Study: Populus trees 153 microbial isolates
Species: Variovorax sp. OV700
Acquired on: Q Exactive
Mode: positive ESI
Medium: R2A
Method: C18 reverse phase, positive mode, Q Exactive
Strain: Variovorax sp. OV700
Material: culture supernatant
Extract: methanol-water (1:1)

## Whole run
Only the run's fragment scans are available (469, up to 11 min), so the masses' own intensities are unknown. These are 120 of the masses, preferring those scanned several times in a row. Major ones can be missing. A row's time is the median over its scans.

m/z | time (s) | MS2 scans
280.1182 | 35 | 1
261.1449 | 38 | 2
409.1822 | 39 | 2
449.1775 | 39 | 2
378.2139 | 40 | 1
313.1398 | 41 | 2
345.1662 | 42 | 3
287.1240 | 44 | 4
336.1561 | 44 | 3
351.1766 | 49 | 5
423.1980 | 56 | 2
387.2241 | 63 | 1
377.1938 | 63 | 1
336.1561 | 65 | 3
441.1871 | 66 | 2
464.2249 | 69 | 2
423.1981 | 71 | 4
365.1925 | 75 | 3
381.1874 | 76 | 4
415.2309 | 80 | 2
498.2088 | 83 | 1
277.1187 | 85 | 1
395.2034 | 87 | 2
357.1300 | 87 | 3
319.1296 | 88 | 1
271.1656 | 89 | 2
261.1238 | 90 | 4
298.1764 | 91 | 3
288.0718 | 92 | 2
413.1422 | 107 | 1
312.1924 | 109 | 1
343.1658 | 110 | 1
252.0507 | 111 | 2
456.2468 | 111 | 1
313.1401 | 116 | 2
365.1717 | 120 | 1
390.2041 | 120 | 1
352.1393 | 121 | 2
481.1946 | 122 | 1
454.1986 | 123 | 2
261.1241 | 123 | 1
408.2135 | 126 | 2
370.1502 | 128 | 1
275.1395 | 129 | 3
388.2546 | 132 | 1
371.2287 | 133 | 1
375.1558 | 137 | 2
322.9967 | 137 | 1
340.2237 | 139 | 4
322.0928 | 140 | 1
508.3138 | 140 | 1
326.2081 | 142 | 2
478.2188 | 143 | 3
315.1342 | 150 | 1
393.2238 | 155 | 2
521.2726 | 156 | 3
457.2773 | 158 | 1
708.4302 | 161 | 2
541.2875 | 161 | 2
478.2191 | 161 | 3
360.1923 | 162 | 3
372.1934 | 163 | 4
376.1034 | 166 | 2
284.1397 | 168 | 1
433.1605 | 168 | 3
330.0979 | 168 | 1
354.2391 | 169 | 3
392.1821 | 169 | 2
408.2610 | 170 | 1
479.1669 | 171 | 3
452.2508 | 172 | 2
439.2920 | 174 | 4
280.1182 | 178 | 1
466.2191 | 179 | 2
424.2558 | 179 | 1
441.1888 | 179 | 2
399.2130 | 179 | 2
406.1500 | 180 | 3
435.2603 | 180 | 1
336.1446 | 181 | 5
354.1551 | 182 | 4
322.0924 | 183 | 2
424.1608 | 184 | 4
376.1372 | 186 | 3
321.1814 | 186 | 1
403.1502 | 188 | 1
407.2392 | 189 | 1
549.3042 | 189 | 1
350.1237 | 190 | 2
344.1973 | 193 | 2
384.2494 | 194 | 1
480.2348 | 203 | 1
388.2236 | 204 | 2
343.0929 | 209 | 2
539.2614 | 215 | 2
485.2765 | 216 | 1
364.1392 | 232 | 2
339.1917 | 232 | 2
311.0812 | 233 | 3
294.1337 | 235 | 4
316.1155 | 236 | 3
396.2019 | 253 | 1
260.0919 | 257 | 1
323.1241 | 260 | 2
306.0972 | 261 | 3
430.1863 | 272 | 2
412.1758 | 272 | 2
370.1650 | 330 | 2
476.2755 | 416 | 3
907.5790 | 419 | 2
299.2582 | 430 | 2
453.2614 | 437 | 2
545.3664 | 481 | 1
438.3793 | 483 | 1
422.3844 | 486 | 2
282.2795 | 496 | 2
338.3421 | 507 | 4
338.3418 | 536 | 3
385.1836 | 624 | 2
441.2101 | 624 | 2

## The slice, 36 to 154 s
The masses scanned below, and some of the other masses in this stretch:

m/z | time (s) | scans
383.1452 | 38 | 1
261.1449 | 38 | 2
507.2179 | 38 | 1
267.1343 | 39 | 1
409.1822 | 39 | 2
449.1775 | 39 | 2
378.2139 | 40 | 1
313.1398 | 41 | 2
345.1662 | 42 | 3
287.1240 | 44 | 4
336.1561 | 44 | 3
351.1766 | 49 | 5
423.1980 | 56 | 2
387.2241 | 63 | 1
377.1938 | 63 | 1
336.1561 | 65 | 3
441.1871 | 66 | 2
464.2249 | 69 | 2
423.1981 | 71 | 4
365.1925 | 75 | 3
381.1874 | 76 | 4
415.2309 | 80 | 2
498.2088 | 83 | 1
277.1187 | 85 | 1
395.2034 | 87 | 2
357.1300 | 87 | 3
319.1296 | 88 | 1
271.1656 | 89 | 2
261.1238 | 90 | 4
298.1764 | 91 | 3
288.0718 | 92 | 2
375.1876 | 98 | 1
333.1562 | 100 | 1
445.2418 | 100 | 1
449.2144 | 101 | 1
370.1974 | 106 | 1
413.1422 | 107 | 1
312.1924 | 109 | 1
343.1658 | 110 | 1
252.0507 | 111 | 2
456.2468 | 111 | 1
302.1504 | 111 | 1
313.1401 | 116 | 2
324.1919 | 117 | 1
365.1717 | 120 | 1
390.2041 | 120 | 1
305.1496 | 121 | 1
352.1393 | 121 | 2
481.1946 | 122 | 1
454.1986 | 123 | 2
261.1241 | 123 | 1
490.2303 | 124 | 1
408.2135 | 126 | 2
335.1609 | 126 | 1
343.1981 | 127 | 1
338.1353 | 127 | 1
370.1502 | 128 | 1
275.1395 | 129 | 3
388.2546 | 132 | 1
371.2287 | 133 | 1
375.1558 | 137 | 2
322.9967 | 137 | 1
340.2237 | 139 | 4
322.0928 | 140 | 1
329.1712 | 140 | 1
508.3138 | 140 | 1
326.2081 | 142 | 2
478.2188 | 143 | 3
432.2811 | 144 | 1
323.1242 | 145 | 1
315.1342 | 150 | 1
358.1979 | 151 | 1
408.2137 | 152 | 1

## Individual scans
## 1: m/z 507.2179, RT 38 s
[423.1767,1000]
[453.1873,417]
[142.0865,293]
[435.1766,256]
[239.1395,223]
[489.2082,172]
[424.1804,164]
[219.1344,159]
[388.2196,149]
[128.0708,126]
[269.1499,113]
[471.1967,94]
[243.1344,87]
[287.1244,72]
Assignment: Precursor loses H2O to 489.2082, 3 H2O to 453.1873. Ranked ion formulas (unconfirmed): C21H35N2O12+, score 0.77. The first would be C21H34N2O12 as [M+H]+. Under C21H35N2O12+: fragments: 453.1873 C21H29N2O9+, 423.1767 C20H27N2O8+. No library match.

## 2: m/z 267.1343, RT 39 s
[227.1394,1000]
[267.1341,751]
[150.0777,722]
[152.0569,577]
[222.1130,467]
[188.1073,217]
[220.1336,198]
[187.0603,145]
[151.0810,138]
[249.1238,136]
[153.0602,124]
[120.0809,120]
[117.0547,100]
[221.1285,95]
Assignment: Precursor loses H2O to 249.1238, CH3NO to 222.1130. Fragments: 249.1238 C13H17N2O3+, 222.1130 C12H16NO3+, 188.1073 C12H14NO+, 117.0547 C5H9O3+. Best ion formula, uncertain: C13H19N2O4+.

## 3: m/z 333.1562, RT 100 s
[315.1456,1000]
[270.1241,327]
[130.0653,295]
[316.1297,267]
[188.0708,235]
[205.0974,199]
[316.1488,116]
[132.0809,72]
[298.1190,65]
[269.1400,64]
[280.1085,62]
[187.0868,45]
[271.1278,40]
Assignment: Precursor loses NH3 to 316.1297, H2O to 315.1456. Fragments: 316.1297 C16H18N3O4+, 315.1456 C16H19N4O3+, 270.1241 C15H16N3O2+, 205.0974 C11H13N2O2+, 188.0708 C11H10NO2+, 130.0653 C9H8N+. [M+H]+ of C16H20N4O4; a weak lead is Glutaminyl-tryptophan, NC(=O)CCC(N)C(=O)NC(Cc1c[nH]c2ccccc12)C(=O)O or something close to it. Class: Carboxylic acids and derivatives.

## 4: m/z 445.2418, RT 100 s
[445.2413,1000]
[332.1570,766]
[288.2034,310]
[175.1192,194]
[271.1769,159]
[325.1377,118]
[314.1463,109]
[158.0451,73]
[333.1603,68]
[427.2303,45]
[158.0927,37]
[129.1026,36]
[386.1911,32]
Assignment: Best ion formula, uncertain: C21H34N4NaO5+. This ion alone may not settle the call.

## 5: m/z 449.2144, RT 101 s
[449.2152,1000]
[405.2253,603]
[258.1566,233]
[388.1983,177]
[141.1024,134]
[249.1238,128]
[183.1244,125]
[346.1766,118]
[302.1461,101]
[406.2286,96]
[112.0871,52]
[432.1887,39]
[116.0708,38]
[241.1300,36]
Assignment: Assigned ions: 405.2253 C19H29N6O4+, 388.1983 C19H26N5O4+, 258.1566 C10H20N5O3+, 141.1024 C7H13N2O+. Likely formula C20H28N6O6 ([M+H]+, ion C20H29N6O6+).

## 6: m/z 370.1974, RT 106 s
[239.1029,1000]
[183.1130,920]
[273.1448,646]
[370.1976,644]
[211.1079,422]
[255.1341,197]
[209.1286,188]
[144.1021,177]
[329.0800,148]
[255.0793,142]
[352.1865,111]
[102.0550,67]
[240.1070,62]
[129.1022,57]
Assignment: Likely formula C17H27N3O6 ([M+H]+, ion C17H28N3O6+).

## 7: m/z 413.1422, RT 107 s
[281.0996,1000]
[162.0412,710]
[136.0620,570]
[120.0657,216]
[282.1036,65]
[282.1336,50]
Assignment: Level 3: C15H20N6O8 | [M+H]+ | N6-Threonylcarbamoyladenosine or isomer | CC(O)C(NC(=O)Nc1ncnc2c1ncn2C1OC(CO)C(O)C1O)C(=O)O. Class: Purine nucleosides.

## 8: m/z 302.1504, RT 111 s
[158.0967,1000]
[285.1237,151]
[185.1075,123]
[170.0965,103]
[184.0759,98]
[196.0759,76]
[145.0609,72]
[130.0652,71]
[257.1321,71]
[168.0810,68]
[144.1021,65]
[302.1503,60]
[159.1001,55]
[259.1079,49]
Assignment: Fragment formulas: 285.1237 C16H17N2O3+, 185.1075 C12H13N2+, 170.0965 C12H12N+, 158.0967 C11H12N+. Likely formula C16H19N3O3 ([M+H]+, ion C16H20N3O3+).
Candidates for C16H19N3O3 [M+H]+, with the chance of each:
CC(NC(=O)C1Cc2c([nH]c3ccccc23)C(C)N1)C(=O)O (in silico) 0.16
not listed 0.84

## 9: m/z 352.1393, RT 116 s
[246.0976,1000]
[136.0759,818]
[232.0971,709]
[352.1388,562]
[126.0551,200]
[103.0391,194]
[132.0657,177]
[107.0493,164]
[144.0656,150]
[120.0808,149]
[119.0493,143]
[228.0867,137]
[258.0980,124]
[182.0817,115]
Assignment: Fragments: 246.0976 C10H16NO6+, 136.0759 C8H10NO+. The ion is C17H22NO7+. Class: Carboxylic acids and derivatives.

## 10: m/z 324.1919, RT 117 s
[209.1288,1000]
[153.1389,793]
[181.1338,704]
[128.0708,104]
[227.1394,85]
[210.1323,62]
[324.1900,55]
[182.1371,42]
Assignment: Likely formula C16H25N3O4 ([M+H]+, ion C16H26N3O4+). Class: Carboxylic acids and derivatives.

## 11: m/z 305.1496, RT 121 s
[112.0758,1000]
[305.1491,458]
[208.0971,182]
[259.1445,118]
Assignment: The ion is C16H21N2O4+. Class: Carboxylic acids and derivatives.

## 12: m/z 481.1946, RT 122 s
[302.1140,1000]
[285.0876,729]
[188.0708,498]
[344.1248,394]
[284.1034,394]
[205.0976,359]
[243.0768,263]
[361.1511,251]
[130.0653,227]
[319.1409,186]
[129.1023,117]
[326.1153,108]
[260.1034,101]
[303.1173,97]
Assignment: Precursor loses C6H10O5 to 319.1409. By mass alone: 130.0653 C9H8N+, 129.1023 C6H13N2O+. No formula scored well. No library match.

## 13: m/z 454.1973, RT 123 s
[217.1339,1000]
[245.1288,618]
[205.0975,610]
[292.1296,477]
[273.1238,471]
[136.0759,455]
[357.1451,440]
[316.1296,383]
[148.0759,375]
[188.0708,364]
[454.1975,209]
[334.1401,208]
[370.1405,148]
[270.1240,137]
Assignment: Fragments: 292.1296 C14H18N3O4+, 273.1238 C15H17N2O3+, 245.1288 C14H17N2O2+, 217.1339 C13H17N2O+, 205.0975 C11H13N2O2+, 136.0759 C8H10NO+. Likely formula C24H27N3O6 ([M+H]+, ion C24H28N3O6+).

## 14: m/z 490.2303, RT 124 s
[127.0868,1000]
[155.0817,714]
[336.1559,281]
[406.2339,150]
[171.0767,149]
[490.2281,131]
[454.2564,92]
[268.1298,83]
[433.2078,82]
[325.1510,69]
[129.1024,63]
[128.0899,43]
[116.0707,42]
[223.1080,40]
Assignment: Likely formula C23H31N5O7 ([M+H]+, ion C23H32N5O7+).
Candidates for C23H31N5O7 [M+H]+, with the chance of each:
NCC(=O)N1CCCC1C(=O)N1CC(O)CC1C(=O)NCC(=O)NC(Cc1ccccc1)C(=O)O (in silico) 0.19
not listed 0.81

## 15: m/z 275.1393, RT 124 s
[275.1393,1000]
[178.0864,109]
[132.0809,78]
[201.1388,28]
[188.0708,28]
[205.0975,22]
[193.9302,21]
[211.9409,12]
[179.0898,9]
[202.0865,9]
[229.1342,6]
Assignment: Likely formula C15H18N2O3 ([M+H]+, ion C15H19N2O3+). Class: Carboxylic acids and derivatives.

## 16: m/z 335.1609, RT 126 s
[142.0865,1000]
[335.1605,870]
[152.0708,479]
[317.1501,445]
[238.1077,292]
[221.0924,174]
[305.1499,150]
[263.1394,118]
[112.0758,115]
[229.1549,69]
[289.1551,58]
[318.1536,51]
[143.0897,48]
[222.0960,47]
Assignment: Fragment formulas: 317.1501 C17H21N2O4+, 238.1077 C12H16NO4+, 152.0708 C8H10NO2+, 142.0865 C7H12NO2+. Likely formula C17H22N2O5 ([M+H]+, ion C17H23N2O5+). Class: Carboxylic acids and derivatives.

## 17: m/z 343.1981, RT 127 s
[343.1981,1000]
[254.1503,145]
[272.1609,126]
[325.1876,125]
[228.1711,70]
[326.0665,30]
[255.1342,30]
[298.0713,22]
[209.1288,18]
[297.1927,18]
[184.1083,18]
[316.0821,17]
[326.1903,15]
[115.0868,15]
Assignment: Best ion formula, uncertain: C15H27N4O5+.

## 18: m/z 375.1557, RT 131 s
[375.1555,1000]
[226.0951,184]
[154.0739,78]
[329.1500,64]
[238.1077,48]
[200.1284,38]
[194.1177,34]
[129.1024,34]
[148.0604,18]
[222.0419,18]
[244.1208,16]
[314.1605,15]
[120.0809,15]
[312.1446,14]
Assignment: Precursor loses CH2O2 to 329.1500. By mass alone: 129.1024 C6H13N2O+. No formula scored well. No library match.

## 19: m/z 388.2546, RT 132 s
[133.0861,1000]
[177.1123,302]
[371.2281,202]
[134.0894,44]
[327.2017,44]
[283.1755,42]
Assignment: Best structure, with high confidence: Octaethylene glycol, OCCOCCOCCOCCOCCOCCOCCOCCO (C16H34O9, [M+NH4]+). Class: Organooxygen compounds.
Candidates for C16H34O9 [M+NH4]+, with the chance of each:
Octaethylene glycol, OCCOCCOCCOCCOCCOCCOCCOCCO 0.92
not listed 0.08

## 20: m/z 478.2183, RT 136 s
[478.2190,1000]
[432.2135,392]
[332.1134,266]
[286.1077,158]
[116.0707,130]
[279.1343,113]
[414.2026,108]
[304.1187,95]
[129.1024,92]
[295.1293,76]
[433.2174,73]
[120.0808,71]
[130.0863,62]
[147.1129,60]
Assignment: Likely formula C23H31N3O8 ([M+H]+, ion C23H32N3O8+).

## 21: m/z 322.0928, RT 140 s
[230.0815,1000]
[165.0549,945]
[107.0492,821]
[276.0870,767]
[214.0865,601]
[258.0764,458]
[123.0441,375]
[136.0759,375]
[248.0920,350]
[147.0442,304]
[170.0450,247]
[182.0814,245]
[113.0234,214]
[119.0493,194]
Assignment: The ion is C15H16NO7+. Class: Carboxylic acids and derivatives.

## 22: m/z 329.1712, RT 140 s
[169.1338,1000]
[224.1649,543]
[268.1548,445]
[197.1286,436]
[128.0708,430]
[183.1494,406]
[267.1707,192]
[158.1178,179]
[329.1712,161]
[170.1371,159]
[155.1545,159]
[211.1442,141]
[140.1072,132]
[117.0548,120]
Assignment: The ion is C15H25N2O6+.

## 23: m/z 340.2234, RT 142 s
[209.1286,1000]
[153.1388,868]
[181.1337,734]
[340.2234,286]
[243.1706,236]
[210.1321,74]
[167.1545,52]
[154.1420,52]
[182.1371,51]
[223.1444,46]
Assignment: Likely formula C17H29N3O4 ([M+H]+, ion C17H30N3O4+).

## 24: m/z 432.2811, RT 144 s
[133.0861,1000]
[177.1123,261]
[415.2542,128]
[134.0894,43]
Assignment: Assigned ions: 415.2542 C18H39O10+, 177.1123 C8H17O4+, 133.0861 C6H13O3+. Best structure, with high confidence: Nonaethylene glycol, OCCOCCOCCOCCOCCOCCOCCOCCOCCO (C18H38O10, [M+NH4]+). Class: Organooxygen compounds.
Candidates for C18H38O10 [M+NH4]+, with the chance of each:
Nonaethylene glycol, OCCOCCOCCOCCOCCOCCOCCOCCOCCO 0.92
not listed 0.08

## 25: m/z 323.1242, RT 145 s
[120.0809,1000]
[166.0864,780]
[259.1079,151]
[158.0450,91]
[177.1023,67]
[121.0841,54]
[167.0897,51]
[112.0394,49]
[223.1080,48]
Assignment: Fragment formulas: 259.1079 C14H15N2O3+, 223.1080 C11H15N2O3+, 177.1023 C10H13N2O+, 166.0864 C9H12NO2+, 158.0450 C6H8NO4+, 112.0394 C5H6NO2+. Likely formula C15H18N2O6 ([M+H]+, ion C15H19N2O6+). Class: Carboxylic acids and derivatives.
Candidates for C15H18N2O6 [M+H]+, with the chance of each:
O=C(O)CCC(=O)NCC(=O)NC(Cc1ccccc1)C(=O)O (in silico) 0.21
not listed 0.79

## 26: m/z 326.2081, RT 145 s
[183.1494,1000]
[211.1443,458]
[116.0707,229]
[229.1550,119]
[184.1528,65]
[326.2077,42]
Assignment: Likely formula C16H27N3O4 ([M+H]+, ion C16H28N3O4+).
Candidates for C16H27N3O4 [M+H]+, with the chance of each:
Pro-Ile-Pro, CCC(C)C(NC(=O)C1CCCN1)C(=O)N1CCCC1C(=O)O 0.47
Pro-Leu-Pro, CC(C)CC(NC(=O)C1CCCN1)C(=O)N1CCCC1C(=O)O 0.14
not listed 0.39

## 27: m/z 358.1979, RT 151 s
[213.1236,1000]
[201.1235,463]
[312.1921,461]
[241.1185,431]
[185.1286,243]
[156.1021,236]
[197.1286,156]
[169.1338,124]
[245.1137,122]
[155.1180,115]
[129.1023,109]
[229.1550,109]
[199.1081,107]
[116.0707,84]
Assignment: Peaks explained: 213.1236 C10H17N2O3+, 201.1235 C9H17N2O3+. Likely formula C16H27N3O6 ([M+H]+, ion C16H28N3O6+). Class: Carboxylic acids and derivatives.

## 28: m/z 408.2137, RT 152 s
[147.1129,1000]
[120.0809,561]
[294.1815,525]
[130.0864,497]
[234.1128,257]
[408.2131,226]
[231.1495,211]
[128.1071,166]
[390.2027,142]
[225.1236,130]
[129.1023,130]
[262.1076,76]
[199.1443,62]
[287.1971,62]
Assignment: Assigned product ions: 294.1815 C15H24N3O3+, 234.1128 C13H16NO3+, 147.1129 C6H15N2O2+, 130.0864 C6H12NO2+. Likely formula C20H29N3O6 ([M+H]+, ion C20H30N3O6+).

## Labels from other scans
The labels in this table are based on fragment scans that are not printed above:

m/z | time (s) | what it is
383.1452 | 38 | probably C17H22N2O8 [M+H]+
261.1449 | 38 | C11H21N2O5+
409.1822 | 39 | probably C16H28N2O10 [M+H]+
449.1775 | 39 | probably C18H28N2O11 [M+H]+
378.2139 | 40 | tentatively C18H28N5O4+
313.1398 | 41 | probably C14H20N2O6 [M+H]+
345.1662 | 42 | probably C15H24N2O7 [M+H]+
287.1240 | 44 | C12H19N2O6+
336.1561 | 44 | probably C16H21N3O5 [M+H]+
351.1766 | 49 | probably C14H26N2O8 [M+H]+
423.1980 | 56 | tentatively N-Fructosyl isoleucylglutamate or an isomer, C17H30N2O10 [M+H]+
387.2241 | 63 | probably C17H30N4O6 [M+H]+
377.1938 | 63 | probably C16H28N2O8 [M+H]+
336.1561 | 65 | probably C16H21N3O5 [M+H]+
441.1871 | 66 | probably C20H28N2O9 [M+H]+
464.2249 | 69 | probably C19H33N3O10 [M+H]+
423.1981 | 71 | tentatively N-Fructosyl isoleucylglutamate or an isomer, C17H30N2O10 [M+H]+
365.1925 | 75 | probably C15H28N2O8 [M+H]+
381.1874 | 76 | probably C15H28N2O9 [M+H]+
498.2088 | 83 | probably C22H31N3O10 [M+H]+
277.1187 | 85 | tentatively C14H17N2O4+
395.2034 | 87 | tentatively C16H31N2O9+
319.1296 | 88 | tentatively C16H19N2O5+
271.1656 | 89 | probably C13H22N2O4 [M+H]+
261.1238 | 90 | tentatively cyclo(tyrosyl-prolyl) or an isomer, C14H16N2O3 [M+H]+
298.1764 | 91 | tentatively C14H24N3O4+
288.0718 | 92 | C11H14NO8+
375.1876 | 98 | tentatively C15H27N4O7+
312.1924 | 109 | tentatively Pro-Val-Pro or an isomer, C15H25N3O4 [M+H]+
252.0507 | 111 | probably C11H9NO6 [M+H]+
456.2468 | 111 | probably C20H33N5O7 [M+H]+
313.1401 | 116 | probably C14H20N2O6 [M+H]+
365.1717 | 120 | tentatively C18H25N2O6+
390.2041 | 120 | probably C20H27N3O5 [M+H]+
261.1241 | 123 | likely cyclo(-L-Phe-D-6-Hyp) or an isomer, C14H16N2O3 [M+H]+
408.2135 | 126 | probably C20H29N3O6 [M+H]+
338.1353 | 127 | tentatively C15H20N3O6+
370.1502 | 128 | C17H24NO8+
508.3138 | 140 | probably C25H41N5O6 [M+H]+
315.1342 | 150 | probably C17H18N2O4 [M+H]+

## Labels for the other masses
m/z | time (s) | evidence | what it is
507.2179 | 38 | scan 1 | unknown
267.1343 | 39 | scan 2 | tentatively C13H19N2O4+
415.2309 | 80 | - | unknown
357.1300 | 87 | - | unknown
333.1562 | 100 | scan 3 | tentatively Glutaminyl-tryptophan or an isomer, C16H20N4O4 [M+H]+
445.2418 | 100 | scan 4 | tentatively C21H34N4NaO5+
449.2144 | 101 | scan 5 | probably C20H28N6O6 [M+H]+
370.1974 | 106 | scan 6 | probably C17H27N3O6 [M+H]+
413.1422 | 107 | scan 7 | tentatively N6-Threonylcarbamoyladenosine or an isomer, C15H20N6O8 [M+H]+
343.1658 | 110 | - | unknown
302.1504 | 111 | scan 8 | probably C16H19N3O3 [M+H]+
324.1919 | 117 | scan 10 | probably C16H25N3O4 [M+H]+
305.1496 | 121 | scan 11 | C16H21N2O4+
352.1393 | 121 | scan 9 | C17H22NO7+
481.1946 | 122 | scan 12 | unknown
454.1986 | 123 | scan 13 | probably C24H27N3O6 [M+H]+
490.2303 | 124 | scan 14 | probably C23H31N5O7 [M+H]+
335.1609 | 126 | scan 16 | probably C17H22N2O5 [M+H]+
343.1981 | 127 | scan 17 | tentatively C15H27N4O5+
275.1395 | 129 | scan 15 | probably C15H18N2O3 [M+H]+
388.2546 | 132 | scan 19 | Octaethylene glycol, C16H34O9 [M+NH4]+, usually a lab contaminant
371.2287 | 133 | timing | probably [M+H]+ of the molecule that gives 388.2546 (Octaethylene glycol), usually a lab contaminant
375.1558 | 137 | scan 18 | unknown
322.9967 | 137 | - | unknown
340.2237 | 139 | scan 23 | probably C17H29N3O4 [M+H]+
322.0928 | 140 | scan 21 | C15H16NO7+
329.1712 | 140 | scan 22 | C15H25N2O6+
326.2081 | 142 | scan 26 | probably C16H27N3O4 [M+H]+
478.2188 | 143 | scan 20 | probably C23H31N3O8 [M+H]+
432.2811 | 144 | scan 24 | Nonaethylene glycol, C18H38O10 [M+NH4]+, usually a lab contaminant
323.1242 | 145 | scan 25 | probably C15H18N2O6 [M+H]+
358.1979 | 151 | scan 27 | probably C16H27N3O6 [M+H]+
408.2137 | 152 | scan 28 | probably C20H29N3O6 [M+H]+

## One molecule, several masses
- At 132 s, 2 masses probably come from one molecule, Octaethylene glycol (C16H34O9), usually a lab contaminant: 388.2546 [M+NH4]+ and 371.2287 [M+H]+.